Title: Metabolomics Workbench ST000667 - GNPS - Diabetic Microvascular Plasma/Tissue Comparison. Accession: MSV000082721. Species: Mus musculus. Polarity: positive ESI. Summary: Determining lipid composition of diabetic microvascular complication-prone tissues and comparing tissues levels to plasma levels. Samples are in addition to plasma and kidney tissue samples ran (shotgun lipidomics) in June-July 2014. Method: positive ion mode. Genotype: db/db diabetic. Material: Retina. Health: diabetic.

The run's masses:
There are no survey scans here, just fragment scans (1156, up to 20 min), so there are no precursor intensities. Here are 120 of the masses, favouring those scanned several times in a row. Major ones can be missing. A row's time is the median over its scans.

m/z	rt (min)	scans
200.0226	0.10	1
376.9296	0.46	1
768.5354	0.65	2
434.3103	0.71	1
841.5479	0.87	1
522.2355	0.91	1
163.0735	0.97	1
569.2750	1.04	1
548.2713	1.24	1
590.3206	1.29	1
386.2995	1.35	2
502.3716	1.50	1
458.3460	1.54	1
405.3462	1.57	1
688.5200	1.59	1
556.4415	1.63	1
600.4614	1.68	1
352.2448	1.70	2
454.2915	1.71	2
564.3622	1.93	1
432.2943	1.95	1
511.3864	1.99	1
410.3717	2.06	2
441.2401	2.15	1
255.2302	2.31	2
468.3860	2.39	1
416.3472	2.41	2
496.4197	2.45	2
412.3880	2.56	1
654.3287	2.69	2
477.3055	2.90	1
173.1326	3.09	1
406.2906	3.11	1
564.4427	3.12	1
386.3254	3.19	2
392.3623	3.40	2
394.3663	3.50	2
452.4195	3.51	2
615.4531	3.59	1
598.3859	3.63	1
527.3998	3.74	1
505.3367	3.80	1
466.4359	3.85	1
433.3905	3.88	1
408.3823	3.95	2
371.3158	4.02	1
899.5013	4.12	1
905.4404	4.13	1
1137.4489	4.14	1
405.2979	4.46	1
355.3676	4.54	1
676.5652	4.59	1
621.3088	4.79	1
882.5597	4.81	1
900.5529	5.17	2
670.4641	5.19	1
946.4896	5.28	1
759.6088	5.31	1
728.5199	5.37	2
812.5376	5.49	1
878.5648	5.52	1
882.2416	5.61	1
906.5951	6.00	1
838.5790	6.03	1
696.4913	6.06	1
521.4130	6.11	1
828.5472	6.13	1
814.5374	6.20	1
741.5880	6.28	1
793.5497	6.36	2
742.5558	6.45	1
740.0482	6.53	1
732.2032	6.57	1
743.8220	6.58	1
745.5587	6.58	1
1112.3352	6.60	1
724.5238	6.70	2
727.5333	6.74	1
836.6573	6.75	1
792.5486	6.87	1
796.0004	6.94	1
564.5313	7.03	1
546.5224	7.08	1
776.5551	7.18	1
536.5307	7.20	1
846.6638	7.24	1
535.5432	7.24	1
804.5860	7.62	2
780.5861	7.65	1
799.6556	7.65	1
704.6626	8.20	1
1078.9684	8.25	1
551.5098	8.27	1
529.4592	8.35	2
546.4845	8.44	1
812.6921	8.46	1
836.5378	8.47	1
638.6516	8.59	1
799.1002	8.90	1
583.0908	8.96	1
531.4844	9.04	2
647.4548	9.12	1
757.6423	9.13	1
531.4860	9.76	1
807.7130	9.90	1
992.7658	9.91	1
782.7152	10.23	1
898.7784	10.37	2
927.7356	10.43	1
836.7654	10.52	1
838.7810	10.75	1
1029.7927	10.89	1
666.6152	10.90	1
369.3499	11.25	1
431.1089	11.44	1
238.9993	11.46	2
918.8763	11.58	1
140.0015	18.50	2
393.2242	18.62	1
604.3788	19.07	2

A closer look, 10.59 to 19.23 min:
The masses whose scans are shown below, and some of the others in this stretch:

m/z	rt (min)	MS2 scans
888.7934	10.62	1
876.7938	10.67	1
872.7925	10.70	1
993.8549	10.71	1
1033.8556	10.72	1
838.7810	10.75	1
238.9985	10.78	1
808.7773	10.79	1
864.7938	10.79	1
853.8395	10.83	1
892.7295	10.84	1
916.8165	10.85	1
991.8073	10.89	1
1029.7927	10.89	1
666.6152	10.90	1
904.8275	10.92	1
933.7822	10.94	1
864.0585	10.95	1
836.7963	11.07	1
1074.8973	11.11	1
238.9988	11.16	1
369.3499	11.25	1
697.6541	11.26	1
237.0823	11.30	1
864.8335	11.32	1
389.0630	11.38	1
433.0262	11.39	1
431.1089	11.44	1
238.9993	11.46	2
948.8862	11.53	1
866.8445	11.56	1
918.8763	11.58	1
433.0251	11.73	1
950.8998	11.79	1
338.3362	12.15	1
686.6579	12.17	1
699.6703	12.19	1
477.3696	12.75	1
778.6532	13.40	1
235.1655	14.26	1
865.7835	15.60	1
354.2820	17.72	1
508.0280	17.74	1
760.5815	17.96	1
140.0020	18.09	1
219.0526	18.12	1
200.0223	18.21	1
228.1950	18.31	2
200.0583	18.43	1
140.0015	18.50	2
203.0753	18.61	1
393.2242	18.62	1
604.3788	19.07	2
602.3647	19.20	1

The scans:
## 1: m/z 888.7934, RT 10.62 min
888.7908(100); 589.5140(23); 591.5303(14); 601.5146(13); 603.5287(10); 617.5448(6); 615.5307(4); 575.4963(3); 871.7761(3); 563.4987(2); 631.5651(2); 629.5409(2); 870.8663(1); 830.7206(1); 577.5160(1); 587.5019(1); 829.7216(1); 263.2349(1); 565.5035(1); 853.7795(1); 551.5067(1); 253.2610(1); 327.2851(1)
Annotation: Best ion formula, uncertain: C56H104NO6+. The selected precursor is its M+2 isotope peak.

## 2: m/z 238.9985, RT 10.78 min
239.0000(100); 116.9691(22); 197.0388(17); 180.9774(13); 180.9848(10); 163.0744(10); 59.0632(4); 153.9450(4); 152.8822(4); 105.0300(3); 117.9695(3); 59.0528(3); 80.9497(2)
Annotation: Likely calcium adduct ion: CaC4H11N2O5S+. Estimated probability 0.59.

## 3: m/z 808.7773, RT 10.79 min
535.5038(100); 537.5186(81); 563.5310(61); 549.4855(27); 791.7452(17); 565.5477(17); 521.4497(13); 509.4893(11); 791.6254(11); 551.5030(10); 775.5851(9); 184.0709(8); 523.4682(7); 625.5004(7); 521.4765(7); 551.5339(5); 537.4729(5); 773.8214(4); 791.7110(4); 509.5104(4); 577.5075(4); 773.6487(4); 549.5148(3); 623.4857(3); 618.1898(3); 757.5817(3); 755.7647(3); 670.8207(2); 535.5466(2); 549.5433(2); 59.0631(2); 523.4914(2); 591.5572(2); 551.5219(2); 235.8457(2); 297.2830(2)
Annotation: Best ion formula, uncertain: C51H102NO5+. This scan alone may not settle the call.

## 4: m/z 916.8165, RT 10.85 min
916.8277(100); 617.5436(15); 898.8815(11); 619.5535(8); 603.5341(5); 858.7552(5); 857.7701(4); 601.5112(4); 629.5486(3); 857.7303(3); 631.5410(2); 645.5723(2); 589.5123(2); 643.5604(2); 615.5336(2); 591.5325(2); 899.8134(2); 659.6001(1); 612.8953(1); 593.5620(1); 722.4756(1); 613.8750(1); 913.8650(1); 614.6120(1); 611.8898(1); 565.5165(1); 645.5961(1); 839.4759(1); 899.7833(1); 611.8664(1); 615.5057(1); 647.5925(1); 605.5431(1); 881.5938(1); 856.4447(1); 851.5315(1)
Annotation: Best ion formula, uncertain: C58H108NO6+. The selected precursor is its M+2 isotope peak.

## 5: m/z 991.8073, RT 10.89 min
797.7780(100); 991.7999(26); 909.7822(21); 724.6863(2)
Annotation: Best ion formula, uncertain: C62H112KO6+.
Peaks: 797.7780 C54H101O3+; 909.7822 C61H106KO2+; 991.7999 C62H112KO6+ precursor

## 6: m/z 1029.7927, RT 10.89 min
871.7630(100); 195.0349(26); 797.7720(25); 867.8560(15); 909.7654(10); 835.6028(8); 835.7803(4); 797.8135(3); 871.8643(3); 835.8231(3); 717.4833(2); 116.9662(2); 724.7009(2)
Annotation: A weak lead: PE 56:8, C61H106NO8P, [M+NH4]+. Estimated probability 0.52.

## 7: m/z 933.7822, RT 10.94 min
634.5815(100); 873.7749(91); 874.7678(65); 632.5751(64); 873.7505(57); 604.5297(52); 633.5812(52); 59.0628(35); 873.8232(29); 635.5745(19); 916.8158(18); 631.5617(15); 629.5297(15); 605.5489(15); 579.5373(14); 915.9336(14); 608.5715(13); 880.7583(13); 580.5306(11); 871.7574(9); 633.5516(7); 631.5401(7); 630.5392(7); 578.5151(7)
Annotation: The ion is C59H106NaO6+. This ion alone may not settle the call.

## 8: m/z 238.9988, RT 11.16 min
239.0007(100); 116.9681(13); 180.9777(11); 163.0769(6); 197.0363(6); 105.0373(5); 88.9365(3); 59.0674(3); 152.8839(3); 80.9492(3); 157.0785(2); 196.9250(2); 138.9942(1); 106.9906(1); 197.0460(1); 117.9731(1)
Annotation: Likely calcium adduct ion: CaC4H11N2O5S+. Estimated probability 0.59.

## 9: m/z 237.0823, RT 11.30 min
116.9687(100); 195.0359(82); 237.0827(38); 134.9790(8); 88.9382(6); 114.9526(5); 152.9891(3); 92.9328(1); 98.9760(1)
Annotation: Likely inorganic or metal-containing ion. Estimated probability 0.93.

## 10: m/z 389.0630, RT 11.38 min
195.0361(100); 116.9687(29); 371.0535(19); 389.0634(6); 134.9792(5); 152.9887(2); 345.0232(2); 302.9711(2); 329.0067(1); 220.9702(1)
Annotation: The ion at 195.0361 would be the monomer if this is a proton-bound dimer. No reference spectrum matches. Formula: undetermined. Neutral losses: H2O to 371.0535.

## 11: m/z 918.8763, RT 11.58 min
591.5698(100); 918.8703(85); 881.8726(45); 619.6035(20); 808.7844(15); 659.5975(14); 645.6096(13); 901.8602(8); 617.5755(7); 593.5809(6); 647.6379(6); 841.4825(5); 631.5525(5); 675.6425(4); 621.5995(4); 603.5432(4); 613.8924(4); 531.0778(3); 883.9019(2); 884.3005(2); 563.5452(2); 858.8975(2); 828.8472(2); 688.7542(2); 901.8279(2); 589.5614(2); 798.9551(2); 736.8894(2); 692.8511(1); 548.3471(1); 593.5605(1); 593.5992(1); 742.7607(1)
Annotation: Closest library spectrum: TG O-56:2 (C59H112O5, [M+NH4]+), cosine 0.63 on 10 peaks; too weak to name it. Formula: undetermined.

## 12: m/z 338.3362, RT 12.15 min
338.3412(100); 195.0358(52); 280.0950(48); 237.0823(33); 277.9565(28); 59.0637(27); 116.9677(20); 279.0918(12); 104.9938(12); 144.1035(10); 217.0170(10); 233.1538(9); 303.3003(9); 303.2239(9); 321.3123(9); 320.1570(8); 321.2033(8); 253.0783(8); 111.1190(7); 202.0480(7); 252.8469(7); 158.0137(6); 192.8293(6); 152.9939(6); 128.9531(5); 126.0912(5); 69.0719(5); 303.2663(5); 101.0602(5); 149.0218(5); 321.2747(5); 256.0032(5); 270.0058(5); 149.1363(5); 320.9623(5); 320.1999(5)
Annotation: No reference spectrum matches. Formula: undetermined. Neutral losses: NH3 to 321.3123, H2O + NH3 to 303.3003. Fragments with one fitting formula: 101.0602 C5H9O2+.

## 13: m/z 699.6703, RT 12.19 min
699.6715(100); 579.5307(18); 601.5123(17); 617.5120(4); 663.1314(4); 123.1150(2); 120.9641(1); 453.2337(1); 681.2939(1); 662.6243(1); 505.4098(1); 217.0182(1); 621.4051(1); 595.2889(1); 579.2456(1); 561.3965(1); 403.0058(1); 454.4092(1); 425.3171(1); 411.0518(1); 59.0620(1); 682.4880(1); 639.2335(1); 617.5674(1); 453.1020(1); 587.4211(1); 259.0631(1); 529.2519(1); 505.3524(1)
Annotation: Likely inorganic or metal-containing ion. Estimated probability 0.80.

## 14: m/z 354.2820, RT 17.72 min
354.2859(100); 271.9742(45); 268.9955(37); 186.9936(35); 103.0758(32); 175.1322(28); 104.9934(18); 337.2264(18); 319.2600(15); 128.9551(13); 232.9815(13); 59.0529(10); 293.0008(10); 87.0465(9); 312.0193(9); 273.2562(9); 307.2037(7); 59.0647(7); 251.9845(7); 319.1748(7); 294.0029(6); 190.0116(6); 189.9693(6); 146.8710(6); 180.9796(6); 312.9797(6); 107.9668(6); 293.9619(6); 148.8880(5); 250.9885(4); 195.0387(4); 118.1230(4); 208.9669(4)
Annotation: Best ion formula, uncertain: C17H40NO6+. The call may need more than this one scan.

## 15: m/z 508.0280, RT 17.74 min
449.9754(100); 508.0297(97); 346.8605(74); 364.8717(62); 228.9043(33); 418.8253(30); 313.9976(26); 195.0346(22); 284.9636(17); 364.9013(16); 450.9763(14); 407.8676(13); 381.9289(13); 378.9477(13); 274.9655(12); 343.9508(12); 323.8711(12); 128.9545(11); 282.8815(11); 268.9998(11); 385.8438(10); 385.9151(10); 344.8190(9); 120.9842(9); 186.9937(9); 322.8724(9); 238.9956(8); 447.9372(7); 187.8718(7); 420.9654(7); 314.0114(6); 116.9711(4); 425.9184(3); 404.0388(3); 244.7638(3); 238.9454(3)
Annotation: Likely inorganic or metal-containing ion. Estimated probability 0.80.

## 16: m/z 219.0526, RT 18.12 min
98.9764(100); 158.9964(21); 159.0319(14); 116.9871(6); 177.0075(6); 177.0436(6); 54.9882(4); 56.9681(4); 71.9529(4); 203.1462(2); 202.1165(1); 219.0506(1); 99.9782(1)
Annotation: Likely metal adduct ion. Estimated probability 0.60.

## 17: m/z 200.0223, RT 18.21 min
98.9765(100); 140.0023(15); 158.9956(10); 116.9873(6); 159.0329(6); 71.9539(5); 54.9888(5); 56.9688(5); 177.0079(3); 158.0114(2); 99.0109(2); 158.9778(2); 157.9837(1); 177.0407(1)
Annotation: Likely calcium adduct ion: CaC6H10NO4+. Estimated probability 0.80.

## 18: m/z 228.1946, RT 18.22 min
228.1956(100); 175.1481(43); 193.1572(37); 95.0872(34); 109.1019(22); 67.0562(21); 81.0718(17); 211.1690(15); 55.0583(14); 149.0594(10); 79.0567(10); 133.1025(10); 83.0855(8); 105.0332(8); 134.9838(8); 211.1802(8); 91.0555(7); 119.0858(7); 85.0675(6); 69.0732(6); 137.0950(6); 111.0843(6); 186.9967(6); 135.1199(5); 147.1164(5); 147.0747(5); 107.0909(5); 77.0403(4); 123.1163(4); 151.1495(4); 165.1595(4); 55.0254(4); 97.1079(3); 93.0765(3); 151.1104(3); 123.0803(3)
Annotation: The ion is C13H26NO2+. This scan alone may not settle the call.

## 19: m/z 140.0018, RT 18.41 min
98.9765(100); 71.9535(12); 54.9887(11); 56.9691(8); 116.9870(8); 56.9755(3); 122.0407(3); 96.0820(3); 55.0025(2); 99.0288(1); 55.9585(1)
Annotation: Likely inorganic or metal-containing ion. Estimated probability 0.80.

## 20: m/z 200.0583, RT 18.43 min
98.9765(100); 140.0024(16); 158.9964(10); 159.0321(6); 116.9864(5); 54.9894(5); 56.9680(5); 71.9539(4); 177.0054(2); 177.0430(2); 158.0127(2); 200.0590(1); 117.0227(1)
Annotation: Likely calcium adduct ion: CaC7H14NO3+. Estimated probability 0.58.

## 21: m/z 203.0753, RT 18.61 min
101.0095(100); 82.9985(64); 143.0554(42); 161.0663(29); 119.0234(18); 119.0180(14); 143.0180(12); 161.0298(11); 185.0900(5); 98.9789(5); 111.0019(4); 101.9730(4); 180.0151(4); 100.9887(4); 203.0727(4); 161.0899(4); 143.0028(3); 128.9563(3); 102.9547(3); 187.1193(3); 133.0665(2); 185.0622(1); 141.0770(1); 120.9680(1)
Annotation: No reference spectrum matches. Formula: undetermined. Neutral losses: C2H2O to 161.0663, C3H6 to 161.0298, C2H4O2 to 143.0554.

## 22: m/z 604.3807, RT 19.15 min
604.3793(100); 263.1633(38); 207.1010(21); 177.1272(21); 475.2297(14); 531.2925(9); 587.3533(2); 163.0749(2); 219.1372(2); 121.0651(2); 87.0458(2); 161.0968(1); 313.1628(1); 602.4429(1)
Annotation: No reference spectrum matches. Formula candidates: C34H54NO8+, score 0.69; C32H55NNaO8+, score 0.19. If C34H54NO8+: peaks explained: 531.2925 C30H43O8+, 475.2297 C26H35O8+, 263.1633 C16H23O3+, 219.1372 C14H19O2+, 207.1010 C12H15O3+, 177.1272 C12H17O+, 163.0749 C10H11O2+, 121.0651 C8H9O+.

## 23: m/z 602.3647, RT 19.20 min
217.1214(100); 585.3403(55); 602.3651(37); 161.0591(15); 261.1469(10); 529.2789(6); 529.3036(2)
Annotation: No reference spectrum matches. Formula candidates: C34H52NO8+, score 0.62; C29H52N3O10+, score 0.09. Top candidate: [M+NH4]+ of C34H48O8. If C34H52NO8+: assigned product ions: 585.3403 C34H49O8+, 529.2789 C30H41O8+, 261.1469 C16H21O3+, 217.1214 C14H17O2+, 161.0591 C10H9O2+. Neutral losses: NH3 to 585.3403.

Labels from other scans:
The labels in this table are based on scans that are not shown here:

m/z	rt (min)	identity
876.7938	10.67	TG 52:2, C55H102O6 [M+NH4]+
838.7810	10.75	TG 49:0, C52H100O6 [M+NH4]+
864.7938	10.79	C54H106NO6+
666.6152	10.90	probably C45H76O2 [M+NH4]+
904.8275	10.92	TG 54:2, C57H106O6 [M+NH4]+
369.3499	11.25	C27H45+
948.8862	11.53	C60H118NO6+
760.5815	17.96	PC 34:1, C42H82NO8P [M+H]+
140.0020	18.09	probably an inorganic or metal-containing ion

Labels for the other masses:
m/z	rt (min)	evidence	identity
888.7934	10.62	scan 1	perhaps an isotope peak of C56H104NO6+
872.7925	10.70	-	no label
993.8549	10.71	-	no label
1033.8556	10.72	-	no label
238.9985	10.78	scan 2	probably a calcium adduct ion
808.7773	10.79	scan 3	tentatively C51H102NO5+
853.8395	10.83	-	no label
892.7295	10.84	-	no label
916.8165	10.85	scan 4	perhaps an isotope peak of C58H108NO6+
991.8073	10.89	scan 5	tentatively C62H112KO6+
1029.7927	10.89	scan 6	tentatively PE 56:8, C61H106NO8P [M+NH4]+
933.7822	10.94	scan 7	probably C59H106NaO6+
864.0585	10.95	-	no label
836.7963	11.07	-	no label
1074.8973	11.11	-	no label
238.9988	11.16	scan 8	probably a calcium adduct ion
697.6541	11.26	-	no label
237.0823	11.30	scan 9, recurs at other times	probably an inorganic or metal-containing ion (perhaps background, or a peak's tail)
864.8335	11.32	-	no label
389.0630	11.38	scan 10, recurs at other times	no label (perhaps background, or a peak's tail)
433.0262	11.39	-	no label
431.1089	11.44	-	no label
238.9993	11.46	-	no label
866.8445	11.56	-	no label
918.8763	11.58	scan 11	no label
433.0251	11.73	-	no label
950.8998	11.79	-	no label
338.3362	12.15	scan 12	no label
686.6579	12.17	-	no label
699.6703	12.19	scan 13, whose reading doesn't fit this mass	no label
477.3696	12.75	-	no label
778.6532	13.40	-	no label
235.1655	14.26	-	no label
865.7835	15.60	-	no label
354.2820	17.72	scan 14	tentatively C17H40NO6+
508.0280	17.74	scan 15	probably an inorganic or metal-containing ion
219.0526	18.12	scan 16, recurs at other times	probably a metal adduct ion (perhaps background, or a peak's tail)
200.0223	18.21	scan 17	probably a calcium adduct ion
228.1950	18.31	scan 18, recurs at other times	probably C13H26NO2+ (perhaps background, or a peak's tail)
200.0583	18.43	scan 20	probably a calcium adduct ion
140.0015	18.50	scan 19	probably an inorganic or metal-containing ion
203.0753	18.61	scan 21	no label
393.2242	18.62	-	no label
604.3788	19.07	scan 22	no label
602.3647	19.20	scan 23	no label